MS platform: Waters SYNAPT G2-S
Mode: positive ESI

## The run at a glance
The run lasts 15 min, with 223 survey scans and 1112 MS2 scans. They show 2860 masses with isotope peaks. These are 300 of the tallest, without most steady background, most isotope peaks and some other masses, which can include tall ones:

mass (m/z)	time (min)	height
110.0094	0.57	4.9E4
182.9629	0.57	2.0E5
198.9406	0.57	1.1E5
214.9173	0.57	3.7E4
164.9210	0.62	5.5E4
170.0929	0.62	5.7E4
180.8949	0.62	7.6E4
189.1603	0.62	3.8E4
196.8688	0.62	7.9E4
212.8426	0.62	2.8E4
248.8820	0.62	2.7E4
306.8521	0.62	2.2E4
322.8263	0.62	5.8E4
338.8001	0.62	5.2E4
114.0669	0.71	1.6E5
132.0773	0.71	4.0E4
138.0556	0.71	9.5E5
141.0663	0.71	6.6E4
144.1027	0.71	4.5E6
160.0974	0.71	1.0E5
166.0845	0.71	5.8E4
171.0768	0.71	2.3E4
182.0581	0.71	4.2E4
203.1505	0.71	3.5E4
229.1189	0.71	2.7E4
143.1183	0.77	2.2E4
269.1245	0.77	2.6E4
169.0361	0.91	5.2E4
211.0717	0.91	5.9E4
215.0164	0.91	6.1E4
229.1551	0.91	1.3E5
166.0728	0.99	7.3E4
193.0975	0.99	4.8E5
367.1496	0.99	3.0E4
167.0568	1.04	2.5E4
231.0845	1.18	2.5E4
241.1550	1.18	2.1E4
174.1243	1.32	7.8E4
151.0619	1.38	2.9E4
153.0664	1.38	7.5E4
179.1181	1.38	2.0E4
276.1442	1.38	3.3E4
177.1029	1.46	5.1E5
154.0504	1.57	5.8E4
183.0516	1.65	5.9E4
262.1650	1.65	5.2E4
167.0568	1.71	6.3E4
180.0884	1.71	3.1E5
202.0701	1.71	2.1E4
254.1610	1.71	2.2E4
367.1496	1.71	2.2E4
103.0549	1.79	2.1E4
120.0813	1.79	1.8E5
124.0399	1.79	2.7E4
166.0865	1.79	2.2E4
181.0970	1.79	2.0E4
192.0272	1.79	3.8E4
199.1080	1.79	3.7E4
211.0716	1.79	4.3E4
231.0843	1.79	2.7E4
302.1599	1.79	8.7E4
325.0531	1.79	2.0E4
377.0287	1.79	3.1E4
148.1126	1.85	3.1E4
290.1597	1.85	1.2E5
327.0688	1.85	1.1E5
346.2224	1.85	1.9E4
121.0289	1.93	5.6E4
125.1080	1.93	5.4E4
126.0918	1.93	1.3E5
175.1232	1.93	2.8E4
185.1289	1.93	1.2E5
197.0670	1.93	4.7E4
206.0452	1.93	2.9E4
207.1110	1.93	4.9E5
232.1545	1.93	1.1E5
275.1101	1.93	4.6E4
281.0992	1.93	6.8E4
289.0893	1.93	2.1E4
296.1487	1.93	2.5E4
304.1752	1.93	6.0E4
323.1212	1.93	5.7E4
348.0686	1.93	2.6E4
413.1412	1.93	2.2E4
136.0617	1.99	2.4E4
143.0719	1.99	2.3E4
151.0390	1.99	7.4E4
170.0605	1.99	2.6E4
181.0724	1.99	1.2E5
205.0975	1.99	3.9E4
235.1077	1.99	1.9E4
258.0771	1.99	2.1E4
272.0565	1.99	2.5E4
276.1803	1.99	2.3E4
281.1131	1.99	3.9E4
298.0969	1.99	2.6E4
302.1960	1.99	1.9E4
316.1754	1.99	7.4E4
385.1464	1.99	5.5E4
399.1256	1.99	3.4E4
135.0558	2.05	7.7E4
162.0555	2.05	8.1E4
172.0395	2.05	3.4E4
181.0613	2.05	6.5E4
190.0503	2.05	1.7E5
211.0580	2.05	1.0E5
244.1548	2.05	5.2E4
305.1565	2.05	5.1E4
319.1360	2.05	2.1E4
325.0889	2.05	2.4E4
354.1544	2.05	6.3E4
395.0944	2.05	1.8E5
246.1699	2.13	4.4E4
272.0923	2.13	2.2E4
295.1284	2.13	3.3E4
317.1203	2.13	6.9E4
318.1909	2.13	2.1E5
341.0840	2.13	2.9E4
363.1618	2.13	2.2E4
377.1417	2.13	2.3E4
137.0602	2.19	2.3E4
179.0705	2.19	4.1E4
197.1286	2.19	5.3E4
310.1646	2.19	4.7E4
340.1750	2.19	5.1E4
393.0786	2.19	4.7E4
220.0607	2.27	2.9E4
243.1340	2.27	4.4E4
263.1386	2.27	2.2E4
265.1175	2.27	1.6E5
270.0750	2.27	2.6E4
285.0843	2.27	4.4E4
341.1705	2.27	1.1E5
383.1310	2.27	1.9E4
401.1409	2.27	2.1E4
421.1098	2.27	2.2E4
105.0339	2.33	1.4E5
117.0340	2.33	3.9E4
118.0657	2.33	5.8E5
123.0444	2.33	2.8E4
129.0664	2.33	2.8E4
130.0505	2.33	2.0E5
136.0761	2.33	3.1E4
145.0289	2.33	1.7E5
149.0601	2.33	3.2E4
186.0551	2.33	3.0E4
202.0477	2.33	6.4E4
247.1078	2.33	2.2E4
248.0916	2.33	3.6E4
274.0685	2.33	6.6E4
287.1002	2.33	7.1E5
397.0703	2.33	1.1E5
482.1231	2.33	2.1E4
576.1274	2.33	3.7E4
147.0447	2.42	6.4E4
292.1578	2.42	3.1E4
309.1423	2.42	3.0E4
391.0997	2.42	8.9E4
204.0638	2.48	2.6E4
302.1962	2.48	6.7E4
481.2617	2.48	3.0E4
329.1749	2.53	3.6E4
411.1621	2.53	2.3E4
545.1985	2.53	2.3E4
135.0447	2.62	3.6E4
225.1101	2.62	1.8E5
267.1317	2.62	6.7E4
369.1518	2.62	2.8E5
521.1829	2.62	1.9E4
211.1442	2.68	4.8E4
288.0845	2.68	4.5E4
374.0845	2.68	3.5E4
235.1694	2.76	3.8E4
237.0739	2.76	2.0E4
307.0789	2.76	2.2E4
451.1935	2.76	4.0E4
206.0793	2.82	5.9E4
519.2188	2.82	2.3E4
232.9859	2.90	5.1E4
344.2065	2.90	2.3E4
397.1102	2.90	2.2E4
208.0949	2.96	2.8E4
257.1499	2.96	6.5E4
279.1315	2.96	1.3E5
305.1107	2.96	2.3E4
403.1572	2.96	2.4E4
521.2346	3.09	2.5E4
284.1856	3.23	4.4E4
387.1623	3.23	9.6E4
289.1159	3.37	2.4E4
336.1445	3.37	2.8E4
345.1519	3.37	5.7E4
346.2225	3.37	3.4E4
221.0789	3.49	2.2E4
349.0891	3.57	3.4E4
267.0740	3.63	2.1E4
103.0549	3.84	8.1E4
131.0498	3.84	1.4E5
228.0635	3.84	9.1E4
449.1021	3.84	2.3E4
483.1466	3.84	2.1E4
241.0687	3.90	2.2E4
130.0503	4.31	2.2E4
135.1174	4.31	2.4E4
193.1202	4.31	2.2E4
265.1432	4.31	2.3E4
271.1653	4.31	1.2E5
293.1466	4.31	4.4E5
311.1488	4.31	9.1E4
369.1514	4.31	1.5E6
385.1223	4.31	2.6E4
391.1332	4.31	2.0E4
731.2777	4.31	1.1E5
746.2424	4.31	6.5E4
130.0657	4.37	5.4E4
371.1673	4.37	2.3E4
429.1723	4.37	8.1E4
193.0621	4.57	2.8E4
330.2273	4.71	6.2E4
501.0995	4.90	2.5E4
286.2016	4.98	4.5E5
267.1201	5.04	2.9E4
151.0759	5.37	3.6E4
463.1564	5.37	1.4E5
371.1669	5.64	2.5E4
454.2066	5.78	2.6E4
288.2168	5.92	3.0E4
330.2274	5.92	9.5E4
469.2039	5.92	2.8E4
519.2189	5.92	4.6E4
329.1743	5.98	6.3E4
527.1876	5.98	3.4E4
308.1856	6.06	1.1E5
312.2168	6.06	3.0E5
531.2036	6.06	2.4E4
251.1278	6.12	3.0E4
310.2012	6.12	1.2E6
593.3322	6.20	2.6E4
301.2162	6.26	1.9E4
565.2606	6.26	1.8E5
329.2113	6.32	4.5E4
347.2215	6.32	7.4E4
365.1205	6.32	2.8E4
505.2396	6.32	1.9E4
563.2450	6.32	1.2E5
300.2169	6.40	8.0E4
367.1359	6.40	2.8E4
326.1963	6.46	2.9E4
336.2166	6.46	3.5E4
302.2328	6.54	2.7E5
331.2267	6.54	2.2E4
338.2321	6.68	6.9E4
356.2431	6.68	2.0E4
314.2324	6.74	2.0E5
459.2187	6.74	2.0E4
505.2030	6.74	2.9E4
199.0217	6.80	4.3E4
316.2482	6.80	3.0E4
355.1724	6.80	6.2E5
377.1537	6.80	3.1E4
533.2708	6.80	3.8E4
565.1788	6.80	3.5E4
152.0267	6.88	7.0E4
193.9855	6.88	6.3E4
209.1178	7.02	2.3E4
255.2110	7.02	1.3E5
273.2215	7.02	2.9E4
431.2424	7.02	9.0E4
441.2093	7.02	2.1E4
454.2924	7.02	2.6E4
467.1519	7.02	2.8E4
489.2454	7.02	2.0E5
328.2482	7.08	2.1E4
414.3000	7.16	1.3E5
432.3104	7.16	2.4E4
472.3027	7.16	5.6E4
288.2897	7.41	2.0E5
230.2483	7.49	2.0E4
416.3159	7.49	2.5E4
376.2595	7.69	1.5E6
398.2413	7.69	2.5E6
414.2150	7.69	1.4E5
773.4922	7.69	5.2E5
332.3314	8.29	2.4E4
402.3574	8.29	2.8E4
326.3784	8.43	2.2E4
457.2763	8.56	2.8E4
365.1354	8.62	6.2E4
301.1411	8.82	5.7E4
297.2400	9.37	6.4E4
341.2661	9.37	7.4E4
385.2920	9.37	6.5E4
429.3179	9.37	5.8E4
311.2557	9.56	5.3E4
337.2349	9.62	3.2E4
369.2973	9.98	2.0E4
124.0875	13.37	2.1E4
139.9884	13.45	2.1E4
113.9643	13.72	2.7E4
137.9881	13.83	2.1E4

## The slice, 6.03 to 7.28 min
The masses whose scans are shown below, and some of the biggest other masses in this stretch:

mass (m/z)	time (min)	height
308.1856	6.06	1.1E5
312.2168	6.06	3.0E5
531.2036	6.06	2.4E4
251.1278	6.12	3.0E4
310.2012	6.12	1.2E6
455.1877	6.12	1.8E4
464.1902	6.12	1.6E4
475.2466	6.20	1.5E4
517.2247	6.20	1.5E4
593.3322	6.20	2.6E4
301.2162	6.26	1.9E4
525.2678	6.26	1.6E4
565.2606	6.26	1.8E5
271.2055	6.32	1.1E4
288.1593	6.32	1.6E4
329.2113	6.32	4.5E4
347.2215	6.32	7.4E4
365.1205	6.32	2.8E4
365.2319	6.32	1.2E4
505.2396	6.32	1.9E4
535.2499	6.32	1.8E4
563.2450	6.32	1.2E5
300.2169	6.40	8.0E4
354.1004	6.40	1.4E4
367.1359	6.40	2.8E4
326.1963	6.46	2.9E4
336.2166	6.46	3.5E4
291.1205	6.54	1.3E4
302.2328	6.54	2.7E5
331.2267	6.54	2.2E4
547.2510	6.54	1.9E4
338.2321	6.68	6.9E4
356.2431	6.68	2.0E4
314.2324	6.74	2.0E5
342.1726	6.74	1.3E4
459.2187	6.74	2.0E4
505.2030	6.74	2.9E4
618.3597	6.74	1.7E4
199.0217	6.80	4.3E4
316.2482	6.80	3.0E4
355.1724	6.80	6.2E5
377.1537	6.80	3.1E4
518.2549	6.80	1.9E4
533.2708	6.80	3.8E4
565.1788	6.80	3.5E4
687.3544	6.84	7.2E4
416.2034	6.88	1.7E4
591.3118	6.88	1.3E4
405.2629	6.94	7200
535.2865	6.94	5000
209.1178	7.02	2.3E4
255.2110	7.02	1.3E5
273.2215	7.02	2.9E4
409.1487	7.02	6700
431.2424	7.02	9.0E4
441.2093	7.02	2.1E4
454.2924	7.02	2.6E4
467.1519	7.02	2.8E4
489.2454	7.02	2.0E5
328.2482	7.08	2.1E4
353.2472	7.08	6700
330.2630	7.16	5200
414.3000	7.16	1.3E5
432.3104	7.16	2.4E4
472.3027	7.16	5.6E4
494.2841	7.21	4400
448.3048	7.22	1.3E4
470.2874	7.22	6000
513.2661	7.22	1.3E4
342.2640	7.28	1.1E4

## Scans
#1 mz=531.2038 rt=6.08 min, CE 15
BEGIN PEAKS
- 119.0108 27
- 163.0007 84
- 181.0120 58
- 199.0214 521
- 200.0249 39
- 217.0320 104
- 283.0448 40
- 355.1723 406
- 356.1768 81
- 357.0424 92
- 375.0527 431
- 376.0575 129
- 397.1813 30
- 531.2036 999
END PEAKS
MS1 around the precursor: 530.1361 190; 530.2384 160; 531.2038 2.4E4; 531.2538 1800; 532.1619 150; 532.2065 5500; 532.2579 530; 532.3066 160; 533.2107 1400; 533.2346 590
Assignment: Likely formula C22H36O13 ([M+Na]+, ion C22H36NaO13+).
Peak assignments: 531.2036 C22H36NaO13+ precursor; 397.1813 C18H30NaO8+ loss of C4H6O5; 375.0527 C12H16NaO12+ loss of C10H20O; 357.0424 C12H14NaO11+ loss of C10H22O2; 355.1723 C16H28NaO7+ loss of C6H8O6; 217.0320 C6H10NaO7+; 199.0214 C6H8NaO6+; 163.0007 C6H4NaO4+; 119.0108 C5H4NaO2+

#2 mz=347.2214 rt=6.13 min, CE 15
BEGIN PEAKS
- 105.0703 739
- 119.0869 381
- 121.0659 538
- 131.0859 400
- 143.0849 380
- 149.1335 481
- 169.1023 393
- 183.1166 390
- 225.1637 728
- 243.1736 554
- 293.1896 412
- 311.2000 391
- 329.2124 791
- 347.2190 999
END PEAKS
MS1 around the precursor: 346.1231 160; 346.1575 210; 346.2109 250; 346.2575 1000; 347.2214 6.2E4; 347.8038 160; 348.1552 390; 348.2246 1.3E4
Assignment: Composition C21H31O4+; not identified further. Likely class: Steroids and steroid derivatives.
Peak assignments: 347.2190 C21H31O4+ precursor; 329.2124 C21H29O3+ loss of H2O; 311.2000 C21H27O2+ loss of 2 H2O; 293.1896 C21H25O+ loss of 3 H2O; 243.1736 C17H23O+ loss of C4H8O3; 225.1637 C17H21+ loss of C4H10O4; 183.1166 C14H15+ loss of C7H16O4; 169.1023 C13H13+ loss of C8H18O4; 149.1335 C11H17+ loss of C10H14O4; 143.0849 C11H11+; 131.0859 C10H11+; 121.0659 C8H9O+; 119.0869 C9H11+; 105.0703 C8H9+

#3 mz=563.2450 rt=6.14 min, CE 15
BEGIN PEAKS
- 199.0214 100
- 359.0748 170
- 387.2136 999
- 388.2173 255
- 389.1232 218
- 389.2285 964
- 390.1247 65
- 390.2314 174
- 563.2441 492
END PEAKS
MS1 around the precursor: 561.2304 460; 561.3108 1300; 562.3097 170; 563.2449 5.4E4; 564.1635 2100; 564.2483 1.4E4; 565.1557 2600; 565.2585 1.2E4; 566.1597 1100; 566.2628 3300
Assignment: Likely formula C27H40O11 ([M+Na]+, ion C27H40NaO11+). Likely class: Steroids and steroid derivatives.
Candidates for C27H40O11 [M+Na]+, with the chance of each: Tetrahydroaldosterone-3-glucuronide, CC12CCC(OC3OC(C(=O)O)C(O)C(O)C3O)CC1CCC1C2C2CC3(C(O)O2)C(C(=O)CO)CCC13 (0.45); CC12CCC(O)CC1CCC1C2C(=O)CC2(C)C1CCC2(O)C(=O)COC1OC(C(=O)O)C(O)C(O)C1O (0.10); not listed (0.45)
Peak assignments: 563.2441 C27H40NaO11+ precursor; 389.2285 C21H34NaO5+ loss of C6H6O6; 389.1232 C18H22NaO8+ loss of C9H18O3; 387.2136 C21H32NaO5+ loss of C6H8O6; 359.0748 C16H16NaO8+; 199.0214 C6H8NaO6+

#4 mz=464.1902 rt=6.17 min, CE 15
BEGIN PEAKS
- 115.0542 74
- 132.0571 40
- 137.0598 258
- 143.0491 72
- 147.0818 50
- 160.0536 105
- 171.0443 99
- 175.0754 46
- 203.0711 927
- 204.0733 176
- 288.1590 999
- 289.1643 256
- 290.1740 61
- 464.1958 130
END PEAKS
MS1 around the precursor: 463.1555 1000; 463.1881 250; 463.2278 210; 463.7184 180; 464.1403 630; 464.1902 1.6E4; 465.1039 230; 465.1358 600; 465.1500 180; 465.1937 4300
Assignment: Likely formula C23H29NO9 ([M+H]+, ion C23H30NO9+). Likely class: Organooxygen compounds.
Candidates for C23H29NO9 [M+H]+, with the chance of each: COc1cc(C=CC=CC(=O)N2CCCCC2)ccc1OC1OC(C(=O)O)C(O)C(O)C1O (in silico) (0.21); COc1ccc(C=CC=CC(=O)N2CCCCC2)cc1OC1OC(C(=O)O)C(O)C(O)C1O (in silico) (0.03); not listed (0.76)
Peak assignments: 464.1958 C23H30NO9+ precursor; 290.1740 C17H24NO3+ loss of C6H6O6; 288.1590 C17H22NO3+ loss of C6H8O6; 203.0711 C12H11O3+; 175.0754 C11H11O2+; 171.0443 C11H7O2+; 147.0818 C10H11O+; 143.0491 C10H7O+; 137.0598 C8H9O2+; 115.0542 C9H7+

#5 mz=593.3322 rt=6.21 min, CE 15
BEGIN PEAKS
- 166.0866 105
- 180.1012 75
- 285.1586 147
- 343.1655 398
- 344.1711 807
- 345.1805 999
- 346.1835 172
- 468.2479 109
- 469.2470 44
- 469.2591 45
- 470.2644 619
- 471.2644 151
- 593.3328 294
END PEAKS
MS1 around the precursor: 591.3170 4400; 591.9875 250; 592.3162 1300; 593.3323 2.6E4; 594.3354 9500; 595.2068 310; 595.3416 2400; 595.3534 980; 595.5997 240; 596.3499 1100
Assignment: Likely formula C33H44N4O6 ([M+H]+, ion C33H45N4O6+). Likely class: Tetrapyrroles and derivatives.
Candidates for C33H44N4O6 [M+H]+, with the chance of each: Urobilinogen, CCC1=C(C)C(Cc2[nH]c(Cc3[nH]c(CC4NC(=O)C(C)=C4CC)c(C)c3CCC(=O)O)c(CCC(=O)O)c2C)NC1=O (0.49); CCC1=C(C)C(Cc2[nH]c(Cc3[nH]c(CC4NC(=O)C(CC)=C4C)c(C)c3CCC(=O)O)c(CCC(=O)O)c2C)NC1=O (0.03); CCC=C(C)C(Cc1[nH]c(C=C2N=C(CC3NC(=O)C(C)=C3CC)C(C)=C2CCC(=O)O)c(CCC(=O)O)c1C)NC=O (0.03); not listed (0.45)
Peak assignments: 593.3328 C33H45N4O6+ precursor; 470.2644 C26H36N3O5+ loss of C7H9NO; 469.2591 C28H37O6+ loss of C5H8N4; 468.2479 C26H34N3O5+ loss of C7H11NO; 345.1805 C19H25N2O4+; 343.1655 C19H23N2O4+; 285.1586 C17H21N2O2+; 180.1012 C10H14NO2+; 166.0866 C9H12NO2+

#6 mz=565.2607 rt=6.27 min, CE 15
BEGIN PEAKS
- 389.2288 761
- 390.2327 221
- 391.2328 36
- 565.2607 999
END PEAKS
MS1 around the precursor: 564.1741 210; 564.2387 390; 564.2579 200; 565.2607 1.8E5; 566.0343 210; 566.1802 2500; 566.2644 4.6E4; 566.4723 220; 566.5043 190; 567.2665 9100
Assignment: Likely formula C27H42O11 ([M+Na]+, ion C27H42NaO11+). Likely class: Steroids and steroid derivatives.
Candidates for C27H42O11 [M+Na]+, with the chance of each: Cortolone-3-glucuronide, CC12CC(OC3OC(C(=O)O)C(O)C(O)C3O)CCC1CCC1C2C(=O)CC2(C)C1CCC2(O)C(O)CO (0.21); CC12CCC(O)CC1CCC1C2C(O)CC2(C)C1CCC2(O)C(=O)COC1OC(C(=O)O)C(O)C(O)C1O (0.11); CC12CCC(OC3OC(C(=O)O)C(O)C(O)C3O)CC1CCC1C2C(O)CC2(C)C1CCC2(O)C(=O)CO (0.08); CC12CC(=O)C(OC3OC(C(=O)O)C(O)C(O)C3O)CC1CCC1C2C(O)CC2(C)C1CCC2(O)CCO (0.05); not listed (0.55)
Peak assignments: 565.2607 C27H42NaO11+ precursor; 389.2288 C21H34NaO5+ loss of C6H8O6

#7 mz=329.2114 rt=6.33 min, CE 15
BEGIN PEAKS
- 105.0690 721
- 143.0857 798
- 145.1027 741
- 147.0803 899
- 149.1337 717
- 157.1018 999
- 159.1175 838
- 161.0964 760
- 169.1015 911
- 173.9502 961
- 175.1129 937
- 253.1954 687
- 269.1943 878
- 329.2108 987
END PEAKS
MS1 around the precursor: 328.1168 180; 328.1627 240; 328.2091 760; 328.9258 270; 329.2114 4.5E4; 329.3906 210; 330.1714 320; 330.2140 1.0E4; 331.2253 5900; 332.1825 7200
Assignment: This mass peaks at the same time as that of scan 2, which has this ion among its fragments, so it may be a piece formed before the scan. Going by this scan only: Composition C21H29O3+; not identified further.
Candidates, with the chance of each: CC(=O)OC1CCC2(C)C(CCC3=C4C=CC(=O)C4(C)CCC32)C1 as [M+H]+ (0.05); CC(=O)C1(O)CCC2C3C=CC4=CC(=O)CCC4(C)C3CCC21C as [M+H]+ (0.04); CC(=O)C1(O)CCC2C3CC(=O)C4=CC(O)CCC4(C)C3CCC21C as [M+H-H2O]+ (0.03); not listed (0.88)
Peak assignments: 329.2108 C21H29O3+ precursor; 253.1954 C19H25+ loss of C2H4O3; 175.1129 C12H15O+ loss of C9H14O2; 169.1015 C13H13+ loss of C8H16O3; 161.0964 C11H13O+ loss of C10H16O2; 159.1175 C12H15+ loss of C9H14O3; 157.1018 C12H13+ loss of C9H16O3; 149.1337 C11H17+ loss of C10H12O3; 147.0803 C10H11O+ loss of C11H18O2; 145.1027 C11H13+ loss of C10H16O3; 143.0857 C11H11+ loss of C10H18O3; 105.0690 C8H9+

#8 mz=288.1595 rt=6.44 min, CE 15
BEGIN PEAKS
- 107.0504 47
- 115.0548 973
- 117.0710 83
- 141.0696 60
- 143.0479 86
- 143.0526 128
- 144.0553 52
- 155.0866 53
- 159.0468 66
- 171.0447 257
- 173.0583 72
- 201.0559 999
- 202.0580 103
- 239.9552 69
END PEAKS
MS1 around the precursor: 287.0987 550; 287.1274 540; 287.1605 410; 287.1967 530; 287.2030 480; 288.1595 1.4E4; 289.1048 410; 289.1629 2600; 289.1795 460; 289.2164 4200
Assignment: Composition C17H22NO3+; not identified further. Likely class: Benzodioxoles.
Peak assignments: 201.0559 C12H9O3+ loss of C5H13N; 171.0447 C11H7O2+ loss of C6H15NO; 155.0866 C12H11+ loss of C5H11NO3; 143.0479 C10H7O+ loss of C7H15NO2; 141.0696 C11H9+ loss of C6H13NO3; 117.0710 C9H9+ loss of C8H13NO3; 115.0548 C9H7+ loss of C8H15NO3; 107.0504 C7H7O+ loss of C10H15NO2

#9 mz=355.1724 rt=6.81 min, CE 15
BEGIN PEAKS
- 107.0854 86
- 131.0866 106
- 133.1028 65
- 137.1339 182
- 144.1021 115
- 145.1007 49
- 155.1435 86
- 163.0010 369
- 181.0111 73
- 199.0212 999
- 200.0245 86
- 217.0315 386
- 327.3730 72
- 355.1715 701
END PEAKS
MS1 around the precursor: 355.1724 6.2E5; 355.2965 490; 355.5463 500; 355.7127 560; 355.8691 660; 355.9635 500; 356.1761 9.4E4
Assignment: Likely formula C16H28O7 ([M+Na]+, ion C16H28NaO7+).
Candidates for C16H28O7 [M+Na]+, with the chance of each: CC1CCC(C(C)C)C(OC2OC(C(=O)O)C(O)C(O)C2O)C1 (0.32); not listed (0.68)
Peak assignments: 355.1715 C16H28NaO7+ precursor; 217.0315 C6H10NaO7+ loss of C10H18; 199.0212 C6H8NaO6+ loss of C10H20O; 181.0111 C6H6NaO5+ loss of C10H22O2; 155.1435 C10H19O+; 145.1007 C11H13+; 137.1339 C10H17+; 131.0866 C10H11+; 107.0854 C8H11+

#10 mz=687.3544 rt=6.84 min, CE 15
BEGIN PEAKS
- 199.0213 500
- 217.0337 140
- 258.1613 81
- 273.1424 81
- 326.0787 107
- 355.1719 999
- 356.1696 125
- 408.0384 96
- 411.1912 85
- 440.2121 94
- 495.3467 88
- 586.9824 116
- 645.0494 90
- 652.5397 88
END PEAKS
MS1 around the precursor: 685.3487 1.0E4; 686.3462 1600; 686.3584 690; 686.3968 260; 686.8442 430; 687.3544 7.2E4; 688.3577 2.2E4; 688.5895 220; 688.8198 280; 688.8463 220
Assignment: Best ion formula, uncertain: C32H56NaO14+. A better scan would help confirm this.
Peak assignments: 199.0213 C6H8NaO6+

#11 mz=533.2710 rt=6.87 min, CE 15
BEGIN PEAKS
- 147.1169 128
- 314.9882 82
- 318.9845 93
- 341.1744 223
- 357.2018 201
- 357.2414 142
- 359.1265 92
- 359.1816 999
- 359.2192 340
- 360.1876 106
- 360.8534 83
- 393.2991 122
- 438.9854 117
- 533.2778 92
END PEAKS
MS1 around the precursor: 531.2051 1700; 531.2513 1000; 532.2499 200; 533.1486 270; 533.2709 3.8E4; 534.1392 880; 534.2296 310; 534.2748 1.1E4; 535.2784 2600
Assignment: Losses from the precursor: C6H8O6 to 357.2414. Fragments with one fitting formula: 147.1169 C11H15+. Formula: undetermined. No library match.

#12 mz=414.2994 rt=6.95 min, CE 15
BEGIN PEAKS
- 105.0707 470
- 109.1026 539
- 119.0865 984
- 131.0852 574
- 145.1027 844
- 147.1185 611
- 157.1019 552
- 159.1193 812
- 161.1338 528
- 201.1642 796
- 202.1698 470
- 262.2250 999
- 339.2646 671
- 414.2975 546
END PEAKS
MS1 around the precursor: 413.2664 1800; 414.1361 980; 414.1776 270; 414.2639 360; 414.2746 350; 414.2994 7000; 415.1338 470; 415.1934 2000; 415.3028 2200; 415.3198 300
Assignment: Composition C26H40NO3+; not identified further.
Peak assignments: 414.2975 C26H40NO3+ precursor; 201.1642 C15H21+; 161.1338 C12H17+; 157.1019 C12H13+; 145.1027 C11H13+; 131.0852 C10H11+; 119.0865 C9H11+; 109.1026 C8H13+; 105.0707 C8H9+

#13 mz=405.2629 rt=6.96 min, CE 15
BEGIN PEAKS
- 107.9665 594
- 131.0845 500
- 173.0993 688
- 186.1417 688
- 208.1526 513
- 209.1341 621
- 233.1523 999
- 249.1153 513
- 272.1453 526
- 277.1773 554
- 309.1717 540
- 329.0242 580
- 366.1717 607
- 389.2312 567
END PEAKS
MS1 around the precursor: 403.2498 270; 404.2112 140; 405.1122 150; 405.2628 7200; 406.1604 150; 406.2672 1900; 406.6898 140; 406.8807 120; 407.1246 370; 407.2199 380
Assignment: Best ion formula, uncertain: C24H37O5+. Some main peaks are unassigned, so the spectrum may be mixed.

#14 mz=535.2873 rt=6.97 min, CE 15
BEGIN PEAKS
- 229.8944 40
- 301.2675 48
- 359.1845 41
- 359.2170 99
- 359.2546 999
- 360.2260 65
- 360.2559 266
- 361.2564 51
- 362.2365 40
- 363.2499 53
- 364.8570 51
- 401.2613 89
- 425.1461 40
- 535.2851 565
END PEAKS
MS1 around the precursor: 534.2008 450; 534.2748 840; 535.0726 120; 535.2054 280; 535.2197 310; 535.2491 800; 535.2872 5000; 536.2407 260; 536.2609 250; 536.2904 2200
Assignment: Best ion formula, uncertain: C27H44NaO9+.
Peak assignments: 535.2851 C27H44NaO9+ precursor; 363.2499 C20H36NaO4+ loss of C7H8O5; 359.2546 C21H36NaO3+ loss of C6H8O6; 359.2170 C20H32NaO4+ loss of C7H12O5; 359.1845 C19H28NaO5+ loss of C8H16O4

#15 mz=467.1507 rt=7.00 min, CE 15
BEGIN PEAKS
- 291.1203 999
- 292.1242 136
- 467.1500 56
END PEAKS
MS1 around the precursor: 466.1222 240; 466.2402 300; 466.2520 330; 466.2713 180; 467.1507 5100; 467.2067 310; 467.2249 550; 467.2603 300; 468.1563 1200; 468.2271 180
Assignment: Best ion formula, uncertain: C20H28NaO11+.
Peak assignments: 467.1500 C20H28NaO11+ precursor; 291.1203 C14H20NaO5+ loss of C6H8O6

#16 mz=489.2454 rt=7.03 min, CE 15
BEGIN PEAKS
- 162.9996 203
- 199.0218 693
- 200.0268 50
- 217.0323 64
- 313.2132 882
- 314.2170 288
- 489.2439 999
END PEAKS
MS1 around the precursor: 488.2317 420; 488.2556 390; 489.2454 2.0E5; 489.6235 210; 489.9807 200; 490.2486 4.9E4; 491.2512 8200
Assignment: Likely Androsterone glucuronide, CC12CCC3C(CCC4CC(OC5OC(C(=O)O)C(O)C(O)C5O)CCC43C)C1CCC2=O or a close isomer (C25H38O8, [M+Na]+). Likely class: Steroids and steroid derivatives.
Peak assignments: 489.2439 C25H38NaO8+ precursor; 313.2132 C19H30NaO2+ loss of C6H8O6; 217.0323 C6H10NaO7+; 199.0218 C6H8NaO6+; 162.9996 C6H4NaO4+

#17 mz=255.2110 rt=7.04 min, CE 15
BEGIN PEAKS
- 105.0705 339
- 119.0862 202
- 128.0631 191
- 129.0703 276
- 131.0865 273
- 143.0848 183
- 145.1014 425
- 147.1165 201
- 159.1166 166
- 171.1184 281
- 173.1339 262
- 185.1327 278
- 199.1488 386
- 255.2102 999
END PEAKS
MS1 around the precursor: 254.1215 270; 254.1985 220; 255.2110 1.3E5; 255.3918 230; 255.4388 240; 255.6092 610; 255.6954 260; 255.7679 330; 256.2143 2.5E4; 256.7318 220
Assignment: Composition C19H27+; not identified further.
Peak assignments: 255.2102 C19H27+ precursor; 199.1488 C15H19+ loss of C4H8; 185.1327 C14H17+ loss of C5H10; 173.1339 C13H17+ loss of C6H10; 171.1184 C13H15+ loss of C6H12; 159.1166 C12H15+ loss of C7H12; 147.1165 C11H15+ loss of C8H12; 145.1014 C11H13+ loss of C8H14; 143.0848 C11H11+ loss of C8H16; 131.0865 C10H11+ loss of C9H16; 129.0703 C10H9+ loss of C9H18; 119.0862 C9H11+ loss of C10H16; 105.0705 C8H9+ loss of C11H18

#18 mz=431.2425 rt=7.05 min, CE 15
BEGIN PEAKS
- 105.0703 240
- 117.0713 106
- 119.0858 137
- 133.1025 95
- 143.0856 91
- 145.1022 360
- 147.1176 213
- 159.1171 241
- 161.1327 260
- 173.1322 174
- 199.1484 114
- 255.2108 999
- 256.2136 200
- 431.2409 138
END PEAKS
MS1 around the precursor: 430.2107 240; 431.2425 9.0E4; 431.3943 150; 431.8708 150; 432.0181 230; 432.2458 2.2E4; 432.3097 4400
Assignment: Likely Androsterone glucuronide, CC12CCC3C(CCC4CC(OC5OC(C(=O)O)C(O)C(O)C5O)CCC43C)C1CCC2=O or a close isomer (C25H38O8, [M+H-2H2O]+). Likely class: Steroids and steroid derivatives.
Peak assignments: 431.2409 C25H35O6+ precursor; 255.2108 C19H27+ loss of C6H8O6; 199.1484 C15H19+; 173.1322 C13H17+; 161.1327 C12H17+; 159.1171 C12H15+; 147.1176 C11H15+; 145.1022 C11H13+; 143.0856 C11H11+; 133.1025 C10H13+; 119.0858 C9H11+; 117.0713 C9H9+; 105.0703 C8H9+

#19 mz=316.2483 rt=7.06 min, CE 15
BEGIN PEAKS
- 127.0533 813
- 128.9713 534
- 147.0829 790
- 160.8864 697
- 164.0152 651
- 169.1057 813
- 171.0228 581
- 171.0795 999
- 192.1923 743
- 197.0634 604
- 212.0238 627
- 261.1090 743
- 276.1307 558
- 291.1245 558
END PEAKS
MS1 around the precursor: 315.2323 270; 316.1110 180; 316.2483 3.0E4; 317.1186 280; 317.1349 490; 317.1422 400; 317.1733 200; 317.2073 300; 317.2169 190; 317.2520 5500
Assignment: Best ion formula, uncertain: C17H34NO4+. A better scan would help confirm this. Some main peaks are unassigned, so the spectrum may be mixed.

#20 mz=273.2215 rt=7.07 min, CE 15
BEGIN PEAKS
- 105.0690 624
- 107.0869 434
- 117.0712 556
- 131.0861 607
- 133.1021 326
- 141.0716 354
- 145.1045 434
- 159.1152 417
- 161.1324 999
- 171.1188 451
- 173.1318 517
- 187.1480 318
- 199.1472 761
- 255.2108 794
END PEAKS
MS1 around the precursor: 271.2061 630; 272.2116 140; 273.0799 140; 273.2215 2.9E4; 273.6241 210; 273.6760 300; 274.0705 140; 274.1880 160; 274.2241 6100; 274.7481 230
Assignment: Composition C19H29O+; not identified further.
Peak assignments: 255.2108 C19H27+ loss of H2O; 199.1472 C15H19+ loss of C4H10O; 187.1480 C14H19+ loss of C5H10O; 173.1318 C13H17+ loss of C6H12O; 161.1324 C12H17+ loss of C7H12O; 133.1021 C10H13+ loss of C9H16O; 131.0861 C10H11+ loss of C9H18O; 117.0712 C9H9+ loss of C10H20O; 107.0869 C8H11+ loss of C11H18O; 105.0690 C8H9+ loss of C11H20O

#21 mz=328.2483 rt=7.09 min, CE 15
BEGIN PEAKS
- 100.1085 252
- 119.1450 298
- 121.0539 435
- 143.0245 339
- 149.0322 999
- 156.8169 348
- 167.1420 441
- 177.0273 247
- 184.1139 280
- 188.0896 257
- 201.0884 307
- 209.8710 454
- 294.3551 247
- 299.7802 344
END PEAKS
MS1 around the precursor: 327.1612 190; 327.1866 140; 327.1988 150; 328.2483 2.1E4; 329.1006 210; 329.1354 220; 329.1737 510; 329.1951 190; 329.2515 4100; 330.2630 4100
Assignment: Best ion formula, uncertain: C18H34NO4+. A better scan would help confirm this. Some main peaks are unassigned, so the spectrum may be mixed.

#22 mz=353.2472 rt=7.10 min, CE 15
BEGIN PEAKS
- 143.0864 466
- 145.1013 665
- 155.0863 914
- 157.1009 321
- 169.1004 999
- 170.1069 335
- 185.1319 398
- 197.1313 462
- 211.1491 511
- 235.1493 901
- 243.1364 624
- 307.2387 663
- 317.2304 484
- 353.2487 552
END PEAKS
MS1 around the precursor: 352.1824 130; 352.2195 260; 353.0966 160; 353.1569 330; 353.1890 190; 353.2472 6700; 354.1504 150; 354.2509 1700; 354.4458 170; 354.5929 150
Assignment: Best ion formula, uncertain: C24H33O2+.
Peak assignments: 353.2487 C24H33O2+ precursor; 243.1364 C16H19O2+ loss of C8H14; 235.1493 C18H19+ loss of C6H14O2; 211.1491 C16H19+ loss of C8H14O2; 197.1313 C15H17+ loss of C9H16O2; 185.1319 C14H17+ loss of C10H16O2; 169.1004 C13H13+ loss of C11H20O2; 157.1009 C12H13+ loss of C12H20O2; 155.0863 C12H11+ loss of C12H22O2; 145.1013 C11H13+; 143.0864 C11H11+

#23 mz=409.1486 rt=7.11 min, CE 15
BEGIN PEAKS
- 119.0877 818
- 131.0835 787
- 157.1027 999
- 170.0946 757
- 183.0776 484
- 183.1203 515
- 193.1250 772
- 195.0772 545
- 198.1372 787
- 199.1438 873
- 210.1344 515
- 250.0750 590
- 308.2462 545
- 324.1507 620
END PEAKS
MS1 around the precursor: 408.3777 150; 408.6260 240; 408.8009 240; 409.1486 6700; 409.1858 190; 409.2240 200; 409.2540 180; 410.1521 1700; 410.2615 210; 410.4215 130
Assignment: Best ion formula, uncertain: C20H25O9+. This ion alone may not settle the call. Some main peaks are unassigned, so the spectrum may be mixed.

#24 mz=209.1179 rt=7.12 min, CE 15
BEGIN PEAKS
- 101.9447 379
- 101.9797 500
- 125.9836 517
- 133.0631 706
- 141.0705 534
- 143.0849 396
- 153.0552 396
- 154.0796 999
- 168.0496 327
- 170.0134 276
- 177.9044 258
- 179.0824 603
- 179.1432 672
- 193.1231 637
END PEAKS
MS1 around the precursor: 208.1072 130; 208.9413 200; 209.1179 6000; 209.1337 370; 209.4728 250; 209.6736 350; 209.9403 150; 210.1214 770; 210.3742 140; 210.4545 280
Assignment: Best ion formula, uncertain: C12H17O3+. A better scan would help confirm this. Some main peaks are unassigned, so the spectrum may be mixed.

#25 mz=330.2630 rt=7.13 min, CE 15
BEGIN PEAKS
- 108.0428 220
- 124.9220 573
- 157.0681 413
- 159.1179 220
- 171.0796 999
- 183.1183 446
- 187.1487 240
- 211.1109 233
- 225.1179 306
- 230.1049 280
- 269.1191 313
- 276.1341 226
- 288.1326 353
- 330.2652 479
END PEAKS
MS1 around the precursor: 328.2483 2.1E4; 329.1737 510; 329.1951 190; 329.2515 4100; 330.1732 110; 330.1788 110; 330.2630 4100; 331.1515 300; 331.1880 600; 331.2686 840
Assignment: Best ion formula, uncertain: C18H36NO4+. A better scan would help confirm this. Some main peaks are unassigned, so the spectrum may be mixed.

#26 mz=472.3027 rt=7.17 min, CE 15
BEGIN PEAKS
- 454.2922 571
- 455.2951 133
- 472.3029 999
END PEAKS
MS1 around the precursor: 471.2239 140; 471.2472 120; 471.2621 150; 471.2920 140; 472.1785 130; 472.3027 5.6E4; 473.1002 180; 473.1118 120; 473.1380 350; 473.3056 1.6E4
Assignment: Best ion formula, uncertain: C26H43NNaO5+. A better scan would help confirm this.
Peak assignments: 472.3029 C26H43NNaO5+ precursor; 454.2922 C26H41NNaO4+ loss of H2O

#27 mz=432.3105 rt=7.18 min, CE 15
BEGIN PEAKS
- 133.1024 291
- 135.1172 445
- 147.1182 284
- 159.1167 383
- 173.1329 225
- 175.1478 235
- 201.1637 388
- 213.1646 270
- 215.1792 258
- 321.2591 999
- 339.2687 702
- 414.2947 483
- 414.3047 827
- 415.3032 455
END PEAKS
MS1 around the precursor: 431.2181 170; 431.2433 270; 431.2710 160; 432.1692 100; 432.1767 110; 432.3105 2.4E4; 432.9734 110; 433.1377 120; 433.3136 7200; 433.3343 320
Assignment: [M+H-H2O]+ of C26H43NO5: glycodeoxycholic acid, CC(CCC(=O)NCC(=O)O)C1CCC2C3CCC4CC(O)CCC4(C)C3CC(O)C12C, or an isomer much like it. Likely class: Steroids and steroid derivatives.
Candidates, with the chance of each: glycodeoxycholic acid, CC(CCC(=O)NCC(=O)O)C1CCC2C3CCC4CC(O)CCC4(C)C3CC(O)C12C as [M+H-H2O]+ (0.16); Glycoursodeoxycholic acid, CC(CCC(=O)NCC(=O)O)C1CCC2C3C(O)CC4CC(O)CCC4(C)C3CCC12C as [M+H-H2O]+ (0.07); CC(CCC(=O)NCC(=O)O)C1CCC2C3CC=C4CC(O)CCC4(C)C3CCC12C as [M+H]+ (0.05); not listed (0.72)
Peak assignments: 339.2687 C24H35O+ loss of C2H7NO3; 321.2591 C24H33+; 215.1792 C16H23+; 213.1646 C16H21+; 201.1637 C15H21+; 175.1478 C13H19+; 173.1329 C13H17+; 159.1167 C12H15+; 147.1182 C11H15+; 135.1172 C10H15+; 133.1024 C10H13+

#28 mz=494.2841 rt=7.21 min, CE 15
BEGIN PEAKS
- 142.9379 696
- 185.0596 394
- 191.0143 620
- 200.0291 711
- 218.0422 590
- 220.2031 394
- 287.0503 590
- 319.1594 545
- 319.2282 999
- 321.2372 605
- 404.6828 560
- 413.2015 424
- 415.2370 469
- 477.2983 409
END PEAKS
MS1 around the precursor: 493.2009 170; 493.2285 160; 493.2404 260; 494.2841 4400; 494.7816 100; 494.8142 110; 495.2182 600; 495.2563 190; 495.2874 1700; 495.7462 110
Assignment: Formula: undetermined. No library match.

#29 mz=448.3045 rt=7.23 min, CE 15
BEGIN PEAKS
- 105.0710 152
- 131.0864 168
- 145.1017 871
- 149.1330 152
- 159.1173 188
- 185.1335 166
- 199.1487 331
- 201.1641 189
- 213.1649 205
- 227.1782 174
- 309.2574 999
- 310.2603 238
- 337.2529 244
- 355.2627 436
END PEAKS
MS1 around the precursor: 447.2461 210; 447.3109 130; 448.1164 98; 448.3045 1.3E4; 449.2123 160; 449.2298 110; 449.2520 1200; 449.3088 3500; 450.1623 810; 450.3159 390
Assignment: Composition C26H42NO5+; not identified further. Likely class: Steroids and steroid derivatives.
Peak assignments: 355.2627 C24H35O2+ loss of C2H7NO3; 337.2529 C24H33O+; 309.2574 C23H33+ loss of C3H9NO5; 227.1782 C17H23+; 213.1649 C16H21+; 201.1641 C15H21+; 199.1487 C15H19+; 185.1335 C14H17+; 159.1173 C12H15+; 149.1330 C11H17+; 145.1017 C11H13+; 131.0864 C10H11+; 105.0710 C8H9+

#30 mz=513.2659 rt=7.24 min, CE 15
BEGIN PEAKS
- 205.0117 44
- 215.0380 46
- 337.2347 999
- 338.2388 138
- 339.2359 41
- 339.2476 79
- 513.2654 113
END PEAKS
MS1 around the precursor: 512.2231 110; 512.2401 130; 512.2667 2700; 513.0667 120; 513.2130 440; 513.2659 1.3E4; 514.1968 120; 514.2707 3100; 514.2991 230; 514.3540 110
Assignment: Likely formula C24H42O10 ([M+Na]+, ion C24H42NaO10+).
Candidates for C24H42O10 [M+Na]+, with the chance of each: 10-Hydroxy-octadec-12Z-enoate-9-glucuronide, CCCCCC=CCC(O)C(CCCCCCCC(=O)O)OC1OC(C(=O)O)C(O)C(O)C1O (0.09); 9-Hydroxy-10-O-glucuronoside-12Z-octadecenoate, CCCCCC=CCC(OC1OC(C(=O)O)C(O)C(O)C1O)C(O)CCCCCCCC(=O)O (0.07); 12-Hydroxy-13-O-glucuronoside-octadec-9Z-enoate, CCCCCC(O)C(CC=CCCCCCCCC(=O)O)OC1OC(C(=O)O)C(O)C(O)C1O (0.06); 12-O-Glucuronoside-13-hydroxyoctadec-9Z-enoate, CCCCCC(OC1OC(C(=O)O)C(O)C(O)C1O)C(O)CC=CCCCCCCCC(=O)O (0.06); not listed (0.72)
Peak assignments: 513.2654 C24H42NaO10+ precursor; 339.2359 C16H35O7+ loss of C8H7NaO3; 337.2347 C18H34NaO4+ loss of C6H8O6

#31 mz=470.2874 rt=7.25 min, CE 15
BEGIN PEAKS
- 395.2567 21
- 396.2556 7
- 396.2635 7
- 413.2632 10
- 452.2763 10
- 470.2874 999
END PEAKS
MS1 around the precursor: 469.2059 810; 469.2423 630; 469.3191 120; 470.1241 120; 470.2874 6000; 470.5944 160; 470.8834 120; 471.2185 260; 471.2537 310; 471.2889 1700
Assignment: Best ion formula, uncertain: C26H41NNaO5+. Likely class: Steroids and steroid derivatives.
Peak assignments: 470.2874 C26H41NNaO5+ precursor; 452.2763 C26H39NNaO4+ loss of H2O; 413.2632 C24H38NaO4+ loss of C2H3NO; 396.2556 C25H34NO3+; 395.2567 C24H36NaO3+ loss of C2H5NO2

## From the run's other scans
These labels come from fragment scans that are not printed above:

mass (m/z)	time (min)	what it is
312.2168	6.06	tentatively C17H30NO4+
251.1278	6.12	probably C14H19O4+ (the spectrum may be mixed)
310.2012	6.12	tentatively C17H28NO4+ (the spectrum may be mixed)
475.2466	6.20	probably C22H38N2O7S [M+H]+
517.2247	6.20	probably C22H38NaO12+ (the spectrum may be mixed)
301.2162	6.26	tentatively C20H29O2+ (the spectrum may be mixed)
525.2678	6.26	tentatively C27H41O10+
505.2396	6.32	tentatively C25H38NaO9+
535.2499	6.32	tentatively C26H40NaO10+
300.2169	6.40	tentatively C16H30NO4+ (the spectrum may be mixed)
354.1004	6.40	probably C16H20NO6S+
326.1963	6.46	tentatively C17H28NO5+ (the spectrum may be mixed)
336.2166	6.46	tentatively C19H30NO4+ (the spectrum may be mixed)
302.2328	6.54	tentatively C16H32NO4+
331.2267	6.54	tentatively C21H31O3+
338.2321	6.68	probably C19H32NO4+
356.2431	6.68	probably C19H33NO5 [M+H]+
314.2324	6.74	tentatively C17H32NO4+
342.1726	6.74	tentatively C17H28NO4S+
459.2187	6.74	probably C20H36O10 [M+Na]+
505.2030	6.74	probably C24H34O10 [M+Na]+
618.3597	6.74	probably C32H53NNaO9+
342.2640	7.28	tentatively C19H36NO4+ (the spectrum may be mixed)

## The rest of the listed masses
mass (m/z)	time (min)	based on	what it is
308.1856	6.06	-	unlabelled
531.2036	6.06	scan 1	probably C22H36O13 [M+Na]+
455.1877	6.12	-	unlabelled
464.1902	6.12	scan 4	probably C23H29NO9 [M+H]+
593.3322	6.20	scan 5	probably C33H44N4O6 [M+H]+
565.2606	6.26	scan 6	probably C27H42O11 [M+Na]+
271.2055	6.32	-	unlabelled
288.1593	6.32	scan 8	C17H22NO3+
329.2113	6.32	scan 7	C21H29O3+
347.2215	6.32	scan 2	C21H31O4+
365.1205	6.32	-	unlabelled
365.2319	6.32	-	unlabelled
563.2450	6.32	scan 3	probably C27H40O11 [M+Na]+
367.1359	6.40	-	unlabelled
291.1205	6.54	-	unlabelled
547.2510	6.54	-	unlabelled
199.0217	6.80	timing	probably an in-source fragment of the molecule that gives 355.1724 (C16H28O7)
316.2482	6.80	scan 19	tentatively C17H34NO4+ (the spectrum may be mixed)
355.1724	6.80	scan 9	probably C16H28O7 [M+Na]+
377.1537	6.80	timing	probably [M+2Na-H]+ of the molecule that gives 355.1724 (C16H28O7)
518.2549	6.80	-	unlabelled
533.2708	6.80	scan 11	unlabelled
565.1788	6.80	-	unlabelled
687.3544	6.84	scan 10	tentatively C32H56NaO14+
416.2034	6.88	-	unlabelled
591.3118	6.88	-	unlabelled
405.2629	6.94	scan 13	tentatively C24H37O5+ (the spectrum may be mixed)
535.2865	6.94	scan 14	tentatively C27H44NaO9+
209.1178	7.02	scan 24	tentatively C12H17O3+ (the spectrum may be mixed)
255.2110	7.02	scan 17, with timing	C19H27+, probably an in-source fragment of the molecule that gives 431.2424 (likely Androsterone glucuronide or an isomer)
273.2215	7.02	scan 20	C19H29O+
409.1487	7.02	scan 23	tentatively C20H25O9+ (the spectrum may be mixed)
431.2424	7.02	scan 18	likely Androsterone glucuronide or an isomer, C25H38O8 [M+H-2H2O]+
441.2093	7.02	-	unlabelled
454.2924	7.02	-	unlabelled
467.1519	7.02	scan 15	tentatively C20H28NaO11+
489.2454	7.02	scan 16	likely Androsterone glucuronide or an isomer, C25H38O8 [M+Na]+
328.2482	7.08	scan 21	tentatively C18H34NO4+ (the spectrum may be mixed)
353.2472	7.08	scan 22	tentatively C24H33O2+
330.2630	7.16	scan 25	tentatively C18H36NO4+ (the spectrum may be mixed)
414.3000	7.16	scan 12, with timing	probably [M+H-2H2O]+ of the molecule that gives 432.3104 (glycodeoxycholic acid or an isomer)
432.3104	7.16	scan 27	glycodeoxycholic acid or an isomer, C26H43NO5 [M+H-H2O]+
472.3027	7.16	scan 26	tentatively C26H43NNaO5+
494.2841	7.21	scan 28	unlabelled
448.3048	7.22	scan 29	C26H42NO5+
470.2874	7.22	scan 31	tentatively C26H41NNaO5+
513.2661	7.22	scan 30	probably C24H42O10 [M+Na]+

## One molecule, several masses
- At 6.80 min, 3 masses probably come from one molecule, C16H28O7: 355.1724 [M+Na]+, 377.1537 [M+2Na-H]+ and 199.0217 fragment.
- At 7.02 min, 2 masses probably come from one molecule, likely Androsterone glucuronide or an isomer (C25H38O8): 431.2424 [M+H-2H2O]+ and 255.2110 fragment.
- At 7.16 min, 2 masses probably come from one molecule, glycodeoxycholic acid or an isomer (C26H43NO5): 432.3104 [M+H-H2O]+ and 414.3000 [M+H-2H2O]+.